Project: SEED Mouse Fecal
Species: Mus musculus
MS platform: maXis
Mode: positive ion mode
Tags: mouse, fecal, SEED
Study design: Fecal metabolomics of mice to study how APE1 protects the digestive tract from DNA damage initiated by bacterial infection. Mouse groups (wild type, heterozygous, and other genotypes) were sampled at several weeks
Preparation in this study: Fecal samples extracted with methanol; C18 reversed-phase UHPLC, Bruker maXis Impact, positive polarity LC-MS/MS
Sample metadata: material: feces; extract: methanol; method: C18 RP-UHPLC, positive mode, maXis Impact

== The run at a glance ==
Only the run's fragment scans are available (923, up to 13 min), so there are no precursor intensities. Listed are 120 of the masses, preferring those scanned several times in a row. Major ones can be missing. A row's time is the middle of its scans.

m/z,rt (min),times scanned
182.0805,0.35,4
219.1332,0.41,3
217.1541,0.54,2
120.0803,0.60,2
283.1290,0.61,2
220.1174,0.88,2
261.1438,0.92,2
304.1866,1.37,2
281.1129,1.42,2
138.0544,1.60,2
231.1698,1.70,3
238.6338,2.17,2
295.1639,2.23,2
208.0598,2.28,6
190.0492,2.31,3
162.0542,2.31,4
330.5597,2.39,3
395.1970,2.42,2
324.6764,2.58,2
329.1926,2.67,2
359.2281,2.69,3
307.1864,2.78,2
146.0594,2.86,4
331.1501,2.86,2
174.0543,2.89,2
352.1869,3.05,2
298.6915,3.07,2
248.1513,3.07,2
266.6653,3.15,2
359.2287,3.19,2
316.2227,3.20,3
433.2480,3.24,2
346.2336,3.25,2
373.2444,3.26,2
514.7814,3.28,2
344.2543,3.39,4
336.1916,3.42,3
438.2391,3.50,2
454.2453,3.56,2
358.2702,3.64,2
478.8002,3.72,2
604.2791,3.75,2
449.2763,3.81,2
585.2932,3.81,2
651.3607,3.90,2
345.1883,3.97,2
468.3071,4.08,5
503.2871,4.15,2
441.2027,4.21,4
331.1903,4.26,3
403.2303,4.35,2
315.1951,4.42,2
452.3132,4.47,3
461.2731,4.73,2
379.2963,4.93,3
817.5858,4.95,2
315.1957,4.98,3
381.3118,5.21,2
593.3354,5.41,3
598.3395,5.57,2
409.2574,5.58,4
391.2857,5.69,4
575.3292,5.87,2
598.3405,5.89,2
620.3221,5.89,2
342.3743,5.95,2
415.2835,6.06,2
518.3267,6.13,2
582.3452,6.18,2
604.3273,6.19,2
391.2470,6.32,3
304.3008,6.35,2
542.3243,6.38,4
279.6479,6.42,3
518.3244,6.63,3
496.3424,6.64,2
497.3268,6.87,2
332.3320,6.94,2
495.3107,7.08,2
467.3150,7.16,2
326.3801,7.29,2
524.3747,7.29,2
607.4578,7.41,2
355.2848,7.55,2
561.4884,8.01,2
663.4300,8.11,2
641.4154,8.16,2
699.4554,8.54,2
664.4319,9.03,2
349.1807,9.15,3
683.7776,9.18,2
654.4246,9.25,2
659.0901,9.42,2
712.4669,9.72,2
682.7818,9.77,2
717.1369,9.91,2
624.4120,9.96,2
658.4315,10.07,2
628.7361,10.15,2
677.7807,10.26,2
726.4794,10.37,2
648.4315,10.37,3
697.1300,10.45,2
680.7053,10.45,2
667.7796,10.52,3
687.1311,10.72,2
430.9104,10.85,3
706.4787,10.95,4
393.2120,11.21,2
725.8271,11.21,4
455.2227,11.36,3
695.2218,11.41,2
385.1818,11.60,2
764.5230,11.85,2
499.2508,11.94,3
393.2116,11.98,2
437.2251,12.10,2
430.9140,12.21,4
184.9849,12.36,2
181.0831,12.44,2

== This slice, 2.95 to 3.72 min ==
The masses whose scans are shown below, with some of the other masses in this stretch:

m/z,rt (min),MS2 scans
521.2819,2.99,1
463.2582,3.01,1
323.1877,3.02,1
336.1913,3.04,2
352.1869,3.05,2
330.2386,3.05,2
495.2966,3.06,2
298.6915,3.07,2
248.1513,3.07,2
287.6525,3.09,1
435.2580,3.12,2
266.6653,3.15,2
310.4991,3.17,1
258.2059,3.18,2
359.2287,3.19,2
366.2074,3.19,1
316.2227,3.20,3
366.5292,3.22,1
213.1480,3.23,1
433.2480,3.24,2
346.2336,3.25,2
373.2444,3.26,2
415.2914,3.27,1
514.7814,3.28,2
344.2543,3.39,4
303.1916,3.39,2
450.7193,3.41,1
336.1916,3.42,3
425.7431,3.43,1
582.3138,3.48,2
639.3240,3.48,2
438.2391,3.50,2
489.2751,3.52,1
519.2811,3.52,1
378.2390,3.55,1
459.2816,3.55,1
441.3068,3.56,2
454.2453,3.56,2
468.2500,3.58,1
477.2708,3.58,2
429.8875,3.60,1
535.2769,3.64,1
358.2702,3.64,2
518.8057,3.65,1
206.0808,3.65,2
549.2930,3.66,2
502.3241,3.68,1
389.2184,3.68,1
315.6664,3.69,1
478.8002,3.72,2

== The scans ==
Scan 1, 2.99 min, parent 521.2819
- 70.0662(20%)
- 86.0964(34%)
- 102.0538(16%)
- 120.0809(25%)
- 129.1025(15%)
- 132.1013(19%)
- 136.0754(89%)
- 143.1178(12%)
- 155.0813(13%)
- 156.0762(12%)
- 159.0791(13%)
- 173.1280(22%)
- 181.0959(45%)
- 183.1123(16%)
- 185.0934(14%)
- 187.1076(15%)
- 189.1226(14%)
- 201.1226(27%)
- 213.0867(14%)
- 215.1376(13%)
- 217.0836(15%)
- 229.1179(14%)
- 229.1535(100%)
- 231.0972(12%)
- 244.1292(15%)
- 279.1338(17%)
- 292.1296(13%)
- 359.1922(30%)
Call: Small ions: 120.0809 C8H10N+, 102.0538 C4H8NO2+, 86.0964 C5H12N+, 70.0662 C4H8N+.

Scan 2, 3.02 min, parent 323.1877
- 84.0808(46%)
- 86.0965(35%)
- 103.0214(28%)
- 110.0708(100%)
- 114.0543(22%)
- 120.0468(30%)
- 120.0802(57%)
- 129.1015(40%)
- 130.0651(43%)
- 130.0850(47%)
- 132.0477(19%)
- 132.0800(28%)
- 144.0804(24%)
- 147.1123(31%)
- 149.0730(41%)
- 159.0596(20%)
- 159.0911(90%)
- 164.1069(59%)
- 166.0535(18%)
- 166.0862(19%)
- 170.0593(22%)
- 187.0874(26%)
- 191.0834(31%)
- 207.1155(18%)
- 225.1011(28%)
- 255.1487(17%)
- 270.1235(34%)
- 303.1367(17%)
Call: Ranked ion formulas (unconfirmed): C19H23N4O+ 0.26. Small ions: 159.0911 C10H11N2+, 144.0804 C10H10N+, 130.0651 C9H8N+, 120.0802 C8H10N+, 86.0965 C5H12N+, 84.0808 C5H10N+.

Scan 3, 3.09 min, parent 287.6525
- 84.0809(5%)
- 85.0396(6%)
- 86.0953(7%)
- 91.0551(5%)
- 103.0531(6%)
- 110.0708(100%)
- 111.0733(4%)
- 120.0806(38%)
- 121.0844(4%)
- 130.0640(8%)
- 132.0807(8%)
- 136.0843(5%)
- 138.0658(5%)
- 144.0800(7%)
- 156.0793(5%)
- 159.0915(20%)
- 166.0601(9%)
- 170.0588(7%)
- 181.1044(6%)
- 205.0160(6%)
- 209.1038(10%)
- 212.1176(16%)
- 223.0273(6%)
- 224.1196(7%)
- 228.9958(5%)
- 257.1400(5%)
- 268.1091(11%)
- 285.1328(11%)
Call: Small ions: 86.0953 C5H12N+, 85.0396 C3H5N2O+, 84.0809 C5H10N+.

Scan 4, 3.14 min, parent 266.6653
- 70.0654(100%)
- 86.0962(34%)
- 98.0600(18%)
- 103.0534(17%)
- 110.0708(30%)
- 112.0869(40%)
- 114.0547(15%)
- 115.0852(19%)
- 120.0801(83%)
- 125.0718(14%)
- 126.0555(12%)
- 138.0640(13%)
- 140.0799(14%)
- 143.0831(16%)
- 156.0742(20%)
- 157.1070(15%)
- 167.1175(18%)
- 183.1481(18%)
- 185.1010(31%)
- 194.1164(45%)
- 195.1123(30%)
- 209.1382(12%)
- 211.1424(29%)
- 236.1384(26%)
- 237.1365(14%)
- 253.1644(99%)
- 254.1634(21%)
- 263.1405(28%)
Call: Unknown.

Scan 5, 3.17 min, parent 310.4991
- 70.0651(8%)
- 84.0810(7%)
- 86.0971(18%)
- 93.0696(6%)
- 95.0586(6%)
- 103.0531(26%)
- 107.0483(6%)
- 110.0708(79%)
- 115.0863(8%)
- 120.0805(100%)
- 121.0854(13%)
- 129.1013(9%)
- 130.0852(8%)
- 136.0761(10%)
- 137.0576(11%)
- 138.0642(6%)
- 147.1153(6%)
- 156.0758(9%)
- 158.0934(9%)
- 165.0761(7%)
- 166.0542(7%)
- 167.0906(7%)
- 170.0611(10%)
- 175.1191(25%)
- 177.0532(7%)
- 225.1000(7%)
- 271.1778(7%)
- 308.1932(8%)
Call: Small ions: 93.0696 C7H9+, 86.0971 C5H12N+, 84.0810 C5H10N+, 70.0651 C4H8N+.

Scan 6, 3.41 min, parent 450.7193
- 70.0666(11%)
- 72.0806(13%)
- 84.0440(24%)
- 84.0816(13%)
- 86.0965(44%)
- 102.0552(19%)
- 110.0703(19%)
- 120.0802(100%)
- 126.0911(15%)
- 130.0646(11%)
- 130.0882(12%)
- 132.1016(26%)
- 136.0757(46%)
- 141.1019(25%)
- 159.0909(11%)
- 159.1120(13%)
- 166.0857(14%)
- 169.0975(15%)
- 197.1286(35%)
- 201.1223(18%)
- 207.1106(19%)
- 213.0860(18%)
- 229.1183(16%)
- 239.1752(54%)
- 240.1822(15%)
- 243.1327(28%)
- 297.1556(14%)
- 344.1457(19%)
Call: Small ions: 130.0646 C9H8N+, 120.0802 C8H10N+, 102.0552 C4H8NO2+, 86.0965 C5H12N+, 84.0816 C5H10N+, 84.0440 C4H6NO+, 72.0806 C4H10N+.

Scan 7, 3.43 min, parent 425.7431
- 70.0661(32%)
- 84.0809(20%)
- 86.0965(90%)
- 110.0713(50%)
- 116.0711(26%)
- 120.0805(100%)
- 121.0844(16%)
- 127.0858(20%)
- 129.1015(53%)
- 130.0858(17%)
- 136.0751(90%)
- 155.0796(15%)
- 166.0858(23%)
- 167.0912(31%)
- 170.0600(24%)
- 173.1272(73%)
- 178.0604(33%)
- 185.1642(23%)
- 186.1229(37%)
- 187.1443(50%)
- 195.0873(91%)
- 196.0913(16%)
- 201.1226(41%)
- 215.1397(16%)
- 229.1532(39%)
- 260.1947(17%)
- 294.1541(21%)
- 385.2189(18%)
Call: Small ions: 120.0805 C8H10N+, 116.0711 C5H10NO2+, 86.0965 C5H12N+, 84.0809 C5H10N+, 70.0661 C4H8N+.

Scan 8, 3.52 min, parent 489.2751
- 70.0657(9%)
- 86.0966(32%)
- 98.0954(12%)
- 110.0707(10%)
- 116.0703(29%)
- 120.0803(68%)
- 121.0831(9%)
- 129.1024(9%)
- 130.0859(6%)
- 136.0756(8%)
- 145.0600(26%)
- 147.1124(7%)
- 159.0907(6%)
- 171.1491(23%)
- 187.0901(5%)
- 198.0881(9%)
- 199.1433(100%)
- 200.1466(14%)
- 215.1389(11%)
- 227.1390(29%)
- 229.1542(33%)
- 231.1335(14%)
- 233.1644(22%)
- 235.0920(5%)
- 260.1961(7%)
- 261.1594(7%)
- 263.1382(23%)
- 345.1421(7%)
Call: Best ion formula, uncertain: C25H37N4O6+. Estimated probability 0.64.
Annotated peaks:
- 70.0657 C4H8N+
- 86.0966 C5H12N+
- 98.0954 C6H12N+
- 110.0707 C5H8N3+
- 116.0703 C5H10NO2+
- 120.0803 C8H10N+
- 129.1024 C6H13N2O+
- 130.0859 C6H12NO2+
- 136.0756 C8H10NO+
- 145.0600 C5H9N2O3+
- 147.1124 C6H15N2O2+
- 159.0907 C10H11N2+
- 171.1491 C9H19N2O+
- 198.0881 C8H12N3O3+
- 199.1433 C10H19N2O2+
- 215.1389 C10H19N2O3+
- 227.1390 C11H19N2O3+
- 229.1542 C11H21N2O3+
- 231.1335 C10H19N2O4+
- 233.1644 C14H21N2O+
- 235.0920 C8H15N2O6+
- 260.1961 C12H26N3O3+
- 261.1594 C15H21N2O2+
- 263.1382 C14H19N2O3+
- 345.1421 C18H21N2O5+

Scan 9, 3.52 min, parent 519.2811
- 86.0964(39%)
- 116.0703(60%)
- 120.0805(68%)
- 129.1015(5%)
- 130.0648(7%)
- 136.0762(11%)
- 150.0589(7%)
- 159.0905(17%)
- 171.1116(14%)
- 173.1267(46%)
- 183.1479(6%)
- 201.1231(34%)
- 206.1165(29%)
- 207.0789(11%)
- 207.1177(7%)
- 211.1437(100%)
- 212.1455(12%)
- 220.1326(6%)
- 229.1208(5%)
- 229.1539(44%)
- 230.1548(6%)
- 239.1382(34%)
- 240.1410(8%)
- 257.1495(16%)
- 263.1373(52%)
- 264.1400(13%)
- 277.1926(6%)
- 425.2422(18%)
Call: Likely formula C26H38N4O7 ([M+H]+, ion C26H39N4O7+). Estimated probability 0.88. Class: Carboxylic acids and derivatives.
Annotated peaks:
- 86.0964 C5H12N+
- 116.0703 C5H10NO2+
- 120.0805 C8H10N+
- 129.1015 C6H13N2O+
- 130.0648 C9H8N+
- 136.0762 C8H10NO+
- 159.0905 C10H11N2+
- 171.1116 C8H15N2O2+
- 183.1479 C10H19N2O+
- 201.1231 C9H17N2O3+
- 206.1165 C12H16NO2+
- 211.1437 C11H19N2O2+
- 220.1326 C13H18NO2+
- 229.1539 C11H21N2O3+
- 239.1382 C12H19N2O3+
- 257.1495 C12H21N2O4+
- 263.1373 C14H19N2O3+

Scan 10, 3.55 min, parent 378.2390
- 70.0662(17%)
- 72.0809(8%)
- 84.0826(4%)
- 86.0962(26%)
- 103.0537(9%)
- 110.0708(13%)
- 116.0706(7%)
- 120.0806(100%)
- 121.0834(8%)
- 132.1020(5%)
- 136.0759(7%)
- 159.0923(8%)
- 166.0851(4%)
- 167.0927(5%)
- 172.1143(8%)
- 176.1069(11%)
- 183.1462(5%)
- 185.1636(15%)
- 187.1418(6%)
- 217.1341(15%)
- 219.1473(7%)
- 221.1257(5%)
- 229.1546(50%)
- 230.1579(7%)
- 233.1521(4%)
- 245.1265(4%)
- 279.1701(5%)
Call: [M+H]+ of C20H31N3O4; a weak lead is Phe-Leu-Val, CC(C)CC(NC(=O)C(N)Cc1ccccc1)C(=O)NC(C(=O)O)C(C)C or something close to it. Estimated probability 0.52.
Annotated peaks:
- 70.0662 C4H8N+
- 72.0809 C4H10N+
- 86.0962 C5H12N+
- 103.0537 C8H7+
- 110.0708 C5H8N3+
- 116.0706 C5H10NO2+
- 120.0806 C8H10N+
- 132.1020 C6H14NO2+
- 136.0759 C8H10NO+
- 159.0923 C10H11N2+
- 166.0851 C9H12NO2+
- 176.1069 C11H14NO+
- 185.1636 C10H21N2O+
- 217.1341 C13H17N2O+
- 219.1473 C13H19N2O+
- 229.1546 C11H21N2O3+
- 245.1265 C14H17N2O2+
- 279.1701 C15H23N2O3+ loss of C5H9NO

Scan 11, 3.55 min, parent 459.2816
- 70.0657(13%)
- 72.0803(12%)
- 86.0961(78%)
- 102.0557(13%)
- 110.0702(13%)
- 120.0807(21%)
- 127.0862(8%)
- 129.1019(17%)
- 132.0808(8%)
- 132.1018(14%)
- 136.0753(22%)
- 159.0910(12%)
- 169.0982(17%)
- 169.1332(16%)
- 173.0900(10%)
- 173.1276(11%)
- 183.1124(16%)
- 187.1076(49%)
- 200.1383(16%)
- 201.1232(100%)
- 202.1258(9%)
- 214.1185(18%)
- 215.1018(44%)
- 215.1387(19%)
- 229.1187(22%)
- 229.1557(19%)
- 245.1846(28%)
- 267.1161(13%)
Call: Small ions: 132.0808 C9H10N+, 120.0807 C8H10N+, 102.0557 C4H8NO2+, 86.0961 C5H12N+, 72.0803 C4H10N+, 70.0657 C4H8N+.

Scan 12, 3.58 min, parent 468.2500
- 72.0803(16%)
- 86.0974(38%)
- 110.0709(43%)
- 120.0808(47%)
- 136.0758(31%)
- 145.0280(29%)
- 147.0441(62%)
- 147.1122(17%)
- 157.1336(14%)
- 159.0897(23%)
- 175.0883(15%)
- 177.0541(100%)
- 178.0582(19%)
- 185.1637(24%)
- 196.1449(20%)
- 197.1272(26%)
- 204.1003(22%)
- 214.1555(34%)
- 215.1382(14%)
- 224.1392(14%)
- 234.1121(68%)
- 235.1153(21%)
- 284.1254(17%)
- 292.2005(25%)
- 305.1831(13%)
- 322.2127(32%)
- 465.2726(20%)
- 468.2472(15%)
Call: Best ion formula, uncertain: C26H34N3O5+. Estimated probability 0.59.
Annotated peaks:
- 72.0803 C4H10N+
- 86.0974 C5H12N+
- 110.0709 C5H8N3+
- 120.0808 C8H10N+
- 136.0758 C8H10NO+
- 145.0280 C9H5O2+
- 147.0441 C9H7O2+
- 147.1122 C6H15N2O2+
- 157.1336 C8H17N2O+
- 177.0541 C10H9O3+
- 185.1637 C10H21N2O+
- 196.1449 C10H18N3O+
- 197.1272 C10H17N2O2+
- 204.1003 C12H14NO2+
- 214.1555 C10H20N3O2+
- 215.1382 C10H19N2O3+
- 224.1392 C11H18N3O2+
- 234.1121 C13H16NO3+
- 284.1254 C12H18N3O5+
- 292.2005 C16H26N3O2+
- 322.2127 C17H28N3O3+
- 468.2472 C26H34N3O5+ precursor
Ranked candidates for C26H33N3O5 [M+H]+:
- COc1cc(C=CC(=O)NCCCNCCCCNC(=O)C=Cc2ccc(O)cc2)ccc1O, p=0.10
- COc1cc(C=CC(=O)N(CCCN)CCCCNC(=O)C=Cc2ccc(O)cc2)ccc1O, p=0.06
- COc1cc(C=CC(=O)N(CCCCN)CCCNC(=O)C=Cc2ccc(O)cc2)ccc1O, p=0.04
- COc1cc(C=CC(=O)NCCCN(CCCCN)C(=O)C=Cc2ccc(O)cc2)ccc1O, p=0.03
- COc1cc(C=CC(=O)NCCCCNCCCNC(=O)C=Cc2ccc(O)cc2)ccc1O, p=0.03
- other, p=0.74

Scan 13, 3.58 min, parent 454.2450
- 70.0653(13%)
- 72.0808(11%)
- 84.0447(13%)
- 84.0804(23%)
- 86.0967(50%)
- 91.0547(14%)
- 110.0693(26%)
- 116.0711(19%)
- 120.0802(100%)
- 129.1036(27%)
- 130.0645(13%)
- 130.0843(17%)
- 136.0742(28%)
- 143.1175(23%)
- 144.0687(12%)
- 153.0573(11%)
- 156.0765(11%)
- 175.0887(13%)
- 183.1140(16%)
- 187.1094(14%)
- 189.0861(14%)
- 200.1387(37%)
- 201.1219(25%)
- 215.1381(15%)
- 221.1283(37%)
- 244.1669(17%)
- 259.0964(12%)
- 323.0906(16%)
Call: Small ions: 130.0645 C9H8N+, 120.0802 C8H10N+, 116.0711 C5H10NO2+, 91.0547 C7H7+, 86.0967 C5H12N+, 84.0804 C5H10N+, 84.0447 C4H6NO+, 72.0808 C4H10N+, 70.0653 C4H8N+.

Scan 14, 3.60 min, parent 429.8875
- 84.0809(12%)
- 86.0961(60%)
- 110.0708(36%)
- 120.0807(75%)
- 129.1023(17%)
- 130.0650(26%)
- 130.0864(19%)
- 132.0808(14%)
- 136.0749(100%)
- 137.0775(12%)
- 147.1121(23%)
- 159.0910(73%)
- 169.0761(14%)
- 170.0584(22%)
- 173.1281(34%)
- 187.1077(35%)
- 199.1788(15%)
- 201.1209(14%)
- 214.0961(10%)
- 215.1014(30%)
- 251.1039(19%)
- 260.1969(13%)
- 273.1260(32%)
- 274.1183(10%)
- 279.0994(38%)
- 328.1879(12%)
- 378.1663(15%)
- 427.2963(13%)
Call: Small ions: 159.0910 C10H11N2+, 147.1121 C6H15N2O2+, 132.0808 C9H10N+, 130.0650 C9H8N+, 120.0807 C8H10N+, 86.0961 C5H12N+, 84.0809 C5H10N+.

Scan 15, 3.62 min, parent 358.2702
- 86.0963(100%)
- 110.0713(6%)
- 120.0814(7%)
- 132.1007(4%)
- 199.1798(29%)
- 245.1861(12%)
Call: Likely formula C18H35N3O4 ([M+H]+, ion C18H36N3O4+). Estimated probability 0.93.
Annotated peaks:
- 86.0963 C5H12N+
- 110.0713 C5H8N3+
- 120.0814 C8H10N+
- 132.1007 C6H14NO2+
- 199.1798 C11H23N2O+
- 245.1861 C12H25N2O3+
Ranked candidates for C18H35N3O4 [M+H]+:
- Leu-leu-leu, CC(C)CC(N)C(=O)NC(CC(C)C)C(=O)NC(CC(C)C)C(=O)O, p=0.15
- Ile-Ile-Ile, CCC(C)C(N)C(=O)NC(C(=O)NC(C(=O)O)C(C)CC)C(C)CC, p=0.04
- other, p=0.81

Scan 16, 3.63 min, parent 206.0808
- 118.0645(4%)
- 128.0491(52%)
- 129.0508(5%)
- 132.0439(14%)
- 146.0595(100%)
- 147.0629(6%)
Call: [M+H]+ of C11H11NO3; best candidate, uncertain: Methyl oxindole-3-acetate, COC(=O)CC1C(=O)Nc2ccccc21. Estimated probability 0.70. Class: Indoles and derivatives.
Annotated peaks:
- 118.0645 C8H8N+ loss of C3H4O3
- 128.0491 C9H6N+ loss of C2H6O3
- 132.0439 C8H6NO+ loss of C3H6O2
- 146.0595 C9H8NO+ loss of C2H4O2
Ranked candidates for C11H11NO3 [M+H]+:
- Methyl oxindole-3-acetate, COC(=O)CC1C(=O)Nc2ccccc21, p=0.70
- 2-(4-oxo-2,3-dihydro-1H-quinolin-2-yl)acetic acid, O=C(O)CC1CC(=O)c2ccccc2N1, p=0.04
- other, p=0.26

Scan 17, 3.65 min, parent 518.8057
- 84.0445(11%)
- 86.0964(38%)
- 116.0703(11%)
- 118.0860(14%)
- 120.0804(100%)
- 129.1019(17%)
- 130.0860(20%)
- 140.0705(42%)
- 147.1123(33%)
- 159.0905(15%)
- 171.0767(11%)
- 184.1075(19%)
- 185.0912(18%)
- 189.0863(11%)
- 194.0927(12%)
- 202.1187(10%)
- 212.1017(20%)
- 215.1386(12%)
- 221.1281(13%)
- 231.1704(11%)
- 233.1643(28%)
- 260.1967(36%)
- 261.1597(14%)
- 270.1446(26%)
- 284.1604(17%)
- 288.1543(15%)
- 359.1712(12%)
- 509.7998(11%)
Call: Small ions: 147.1123 C6H15N2O2+, 120.0804 C8H10N+, 118.0860 C5H12NO2+, 116.0703 C5H10NO2+, 86.0964 C5H12N+, 84.0445 C4H6NO+.

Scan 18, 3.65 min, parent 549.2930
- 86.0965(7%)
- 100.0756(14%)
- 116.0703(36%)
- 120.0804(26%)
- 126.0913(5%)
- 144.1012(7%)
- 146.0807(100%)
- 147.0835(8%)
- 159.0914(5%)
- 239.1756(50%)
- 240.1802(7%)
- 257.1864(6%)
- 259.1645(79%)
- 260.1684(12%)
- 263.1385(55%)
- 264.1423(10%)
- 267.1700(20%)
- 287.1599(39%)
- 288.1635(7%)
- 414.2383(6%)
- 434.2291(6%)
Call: Best ion formula, uncertain: C27H41N4O8+. Estimated probability 0.63.
Annotated peaks:
- 86.0965 C5H12N+
- 100.0756 C5H10NO+
- 116.0703 C5H10NO2+
- 120.0804 C8H10N+
- 126.0913 C7H12NO+
- 144.1012 C7H14NO2+
- 146.0807 C6H12NO3+
- 159.0914 C10H11N2+
- 239.1756 C13H23N2O2+
- 257.1864 C13H25N2O3+
- 259.1645 C12H23N2O4+
- 263.1385 C14H19N2O3+
- 267.1700 C14H23N2O3+
- 287.1599 C13H23N2O5+
- 414.2383 C23H32N3O4+
- 434.2291 C22H32N3O6+

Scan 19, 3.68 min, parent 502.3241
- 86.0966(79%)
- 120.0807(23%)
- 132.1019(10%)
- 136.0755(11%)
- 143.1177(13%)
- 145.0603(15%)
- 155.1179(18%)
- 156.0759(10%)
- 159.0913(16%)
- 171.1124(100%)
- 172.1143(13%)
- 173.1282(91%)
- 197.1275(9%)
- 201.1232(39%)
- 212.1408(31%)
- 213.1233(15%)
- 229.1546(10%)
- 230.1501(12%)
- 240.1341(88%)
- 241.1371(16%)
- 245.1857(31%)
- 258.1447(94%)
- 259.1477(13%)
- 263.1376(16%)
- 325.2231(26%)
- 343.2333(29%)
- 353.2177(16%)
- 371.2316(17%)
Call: Best ion formula, uncertain: C23H44N5O7+. Estimated probability 0.65.
Annotated peaks:
- 86.0966 C5H12N+
- 120.0807 C8H10N+
- 132.1019 C6H14NO2+
- 136.0755 C8H10NO+
- 143.1177 C7H15N2O+
- 145.0603 C5H9N2O3+
- 155.1179 C8H15N2O+
- 156.0759 C6H10N3O2+
- 159.0913 C10H11N2+
- 171.1124 C8H15N2O2+
- 173.1282 C8H17N2O2+
- 197.1275 C10H17N2O2+
- 201.1232 C9H17N2O3+
- 213.1233 C10H17N2O3+
- 229.1546 C11H21N2O3+
- 230.1501 C10H20N3O3+
- 240.1341 C11H18N3O3+
- 245.1857 C12H25N2O3+
- 258.1447 C11H20N3O4+
- 263.1376 C14H19N2O3+
- 343.2333 C16H31N4O4+
- 353.2177 C17H29N4O4+
- 371.2316 C22H31N2O3+

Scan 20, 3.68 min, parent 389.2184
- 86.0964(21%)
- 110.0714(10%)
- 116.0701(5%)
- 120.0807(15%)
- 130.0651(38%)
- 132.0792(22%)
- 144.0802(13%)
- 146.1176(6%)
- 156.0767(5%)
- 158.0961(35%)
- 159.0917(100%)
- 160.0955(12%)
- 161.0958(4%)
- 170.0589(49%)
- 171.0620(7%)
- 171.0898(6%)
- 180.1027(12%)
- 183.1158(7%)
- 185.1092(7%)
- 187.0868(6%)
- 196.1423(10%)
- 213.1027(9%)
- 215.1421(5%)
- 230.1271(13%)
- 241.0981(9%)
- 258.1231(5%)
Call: [M+H]+ of C20H28N4O4; a weak lead is CC(C)CC(NC(=O)C(C)NC(=O)C(N)Cc1c[nH]c2ccccc12)C(=O)O or something close to it. Estimated probability 0.52.
Annotated peaks:
- 86.0964 C5H12N+
- 110.0714 C5H8N3+
- 116.0701 C5H10NO2+
- 120.0807 C8H10N+
- 130.0651 C9H8N+
- 144.0802 C10H10N+
- 146.1176 C7H16NO2+
- 156.0767 C6H10N3O2+
- 158.0961 C11H12N+
- 159.0917 C10H11N2+
- 170.0589 C11H8NO+
- 180.1027 C10H14NO2+
- 183.1158 C14H15+
- 187.0868 C11H11N2O+
- 213.1027 C13H13N2O+
- 215.1421 C15H19O+
- 230.1271 C13H16N3O+
- 241.0981 C14H13N2O2+
- 258.1231 C14H16N3O2+
Ranked candidates for C20H28N4O4 [M+H]+:
- CC(C)CC(NC(=O)C(C)NC(=O)C(N)Cc1c[nH]c2ccccc12)C(=O)O, p=0.14
- CCC(C)C(NC(=O)C(C)NC(=O)C(N)Cc1c[nH]c2ccccc12)C(=O)O, p=0.08
- other, p=0.78

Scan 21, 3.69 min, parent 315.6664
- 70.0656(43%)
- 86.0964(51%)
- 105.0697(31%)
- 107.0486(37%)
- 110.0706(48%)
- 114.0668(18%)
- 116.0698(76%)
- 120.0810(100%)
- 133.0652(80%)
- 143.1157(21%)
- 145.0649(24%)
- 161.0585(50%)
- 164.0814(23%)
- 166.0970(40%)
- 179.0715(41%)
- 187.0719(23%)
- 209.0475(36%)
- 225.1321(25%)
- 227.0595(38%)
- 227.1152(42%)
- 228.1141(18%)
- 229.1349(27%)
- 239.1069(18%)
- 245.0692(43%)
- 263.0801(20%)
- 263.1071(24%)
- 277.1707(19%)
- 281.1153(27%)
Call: Small ions: 105.0697 C8H9+, 86.0964 C5H12N+, 70.0656 C4H8N+.

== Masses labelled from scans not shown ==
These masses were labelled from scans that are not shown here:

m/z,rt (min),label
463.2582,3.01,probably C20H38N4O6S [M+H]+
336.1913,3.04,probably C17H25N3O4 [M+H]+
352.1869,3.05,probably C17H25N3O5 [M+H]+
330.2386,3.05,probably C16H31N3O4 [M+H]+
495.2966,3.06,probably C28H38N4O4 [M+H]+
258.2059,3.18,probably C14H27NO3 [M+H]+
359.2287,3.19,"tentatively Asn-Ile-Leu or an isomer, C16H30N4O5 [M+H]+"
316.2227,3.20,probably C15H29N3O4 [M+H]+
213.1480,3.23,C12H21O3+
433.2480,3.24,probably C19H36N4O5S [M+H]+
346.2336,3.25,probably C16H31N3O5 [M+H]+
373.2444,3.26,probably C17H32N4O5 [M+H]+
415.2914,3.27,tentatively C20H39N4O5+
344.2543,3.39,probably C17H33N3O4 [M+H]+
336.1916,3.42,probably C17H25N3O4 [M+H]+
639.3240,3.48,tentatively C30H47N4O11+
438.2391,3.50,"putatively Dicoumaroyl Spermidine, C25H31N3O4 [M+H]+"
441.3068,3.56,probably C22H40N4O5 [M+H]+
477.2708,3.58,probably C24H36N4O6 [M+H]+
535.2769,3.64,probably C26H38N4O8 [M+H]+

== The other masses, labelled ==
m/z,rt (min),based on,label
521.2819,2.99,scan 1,unlabelled
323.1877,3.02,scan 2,unlabelled
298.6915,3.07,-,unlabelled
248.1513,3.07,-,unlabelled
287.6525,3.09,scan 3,unlabelled
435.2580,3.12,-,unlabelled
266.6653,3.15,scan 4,unlabelled
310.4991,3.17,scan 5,unlabelled
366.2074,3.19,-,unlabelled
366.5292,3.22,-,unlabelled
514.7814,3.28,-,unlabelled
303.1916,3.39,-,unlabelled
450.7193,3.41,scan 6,unlabelled
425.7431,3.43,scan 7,unlabelled
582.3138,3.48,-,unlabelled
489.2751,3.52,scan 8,tentatively C25H37N4O6+
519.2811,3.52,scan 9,probably C26H38N4O7 [M+H]+
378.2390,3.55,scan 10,"tentatively Phe-Leu-Val or an isomer, C20H31N3O4 [M+H]+"
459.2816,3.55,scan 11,unlabelled
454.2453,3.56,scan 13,unlabelled
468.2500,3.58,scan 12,tentatively C26H34N3O5+
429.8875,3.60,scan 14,unlabelled
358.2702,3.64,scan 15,probably C18H35N3O4 [M+H]+
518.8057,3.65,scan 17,unlabelled
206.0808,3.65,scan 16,"tentatively Methyl oxindole-3-acetate, C11H11NO3 [M+H]+"
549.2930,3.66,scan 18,tentatively C27H41N4O8+
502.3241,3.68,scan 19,tentatively C23H44N5O7+
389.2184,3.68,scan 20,"tentatively CC(C)CC(NC(=O)C(C)NC(=O)C(N)Cc1c[nH]c2ccccc12)C(=O)O or an isomer, C20H28N4O4 [M+H]+"
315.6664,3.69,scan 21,unlabelled
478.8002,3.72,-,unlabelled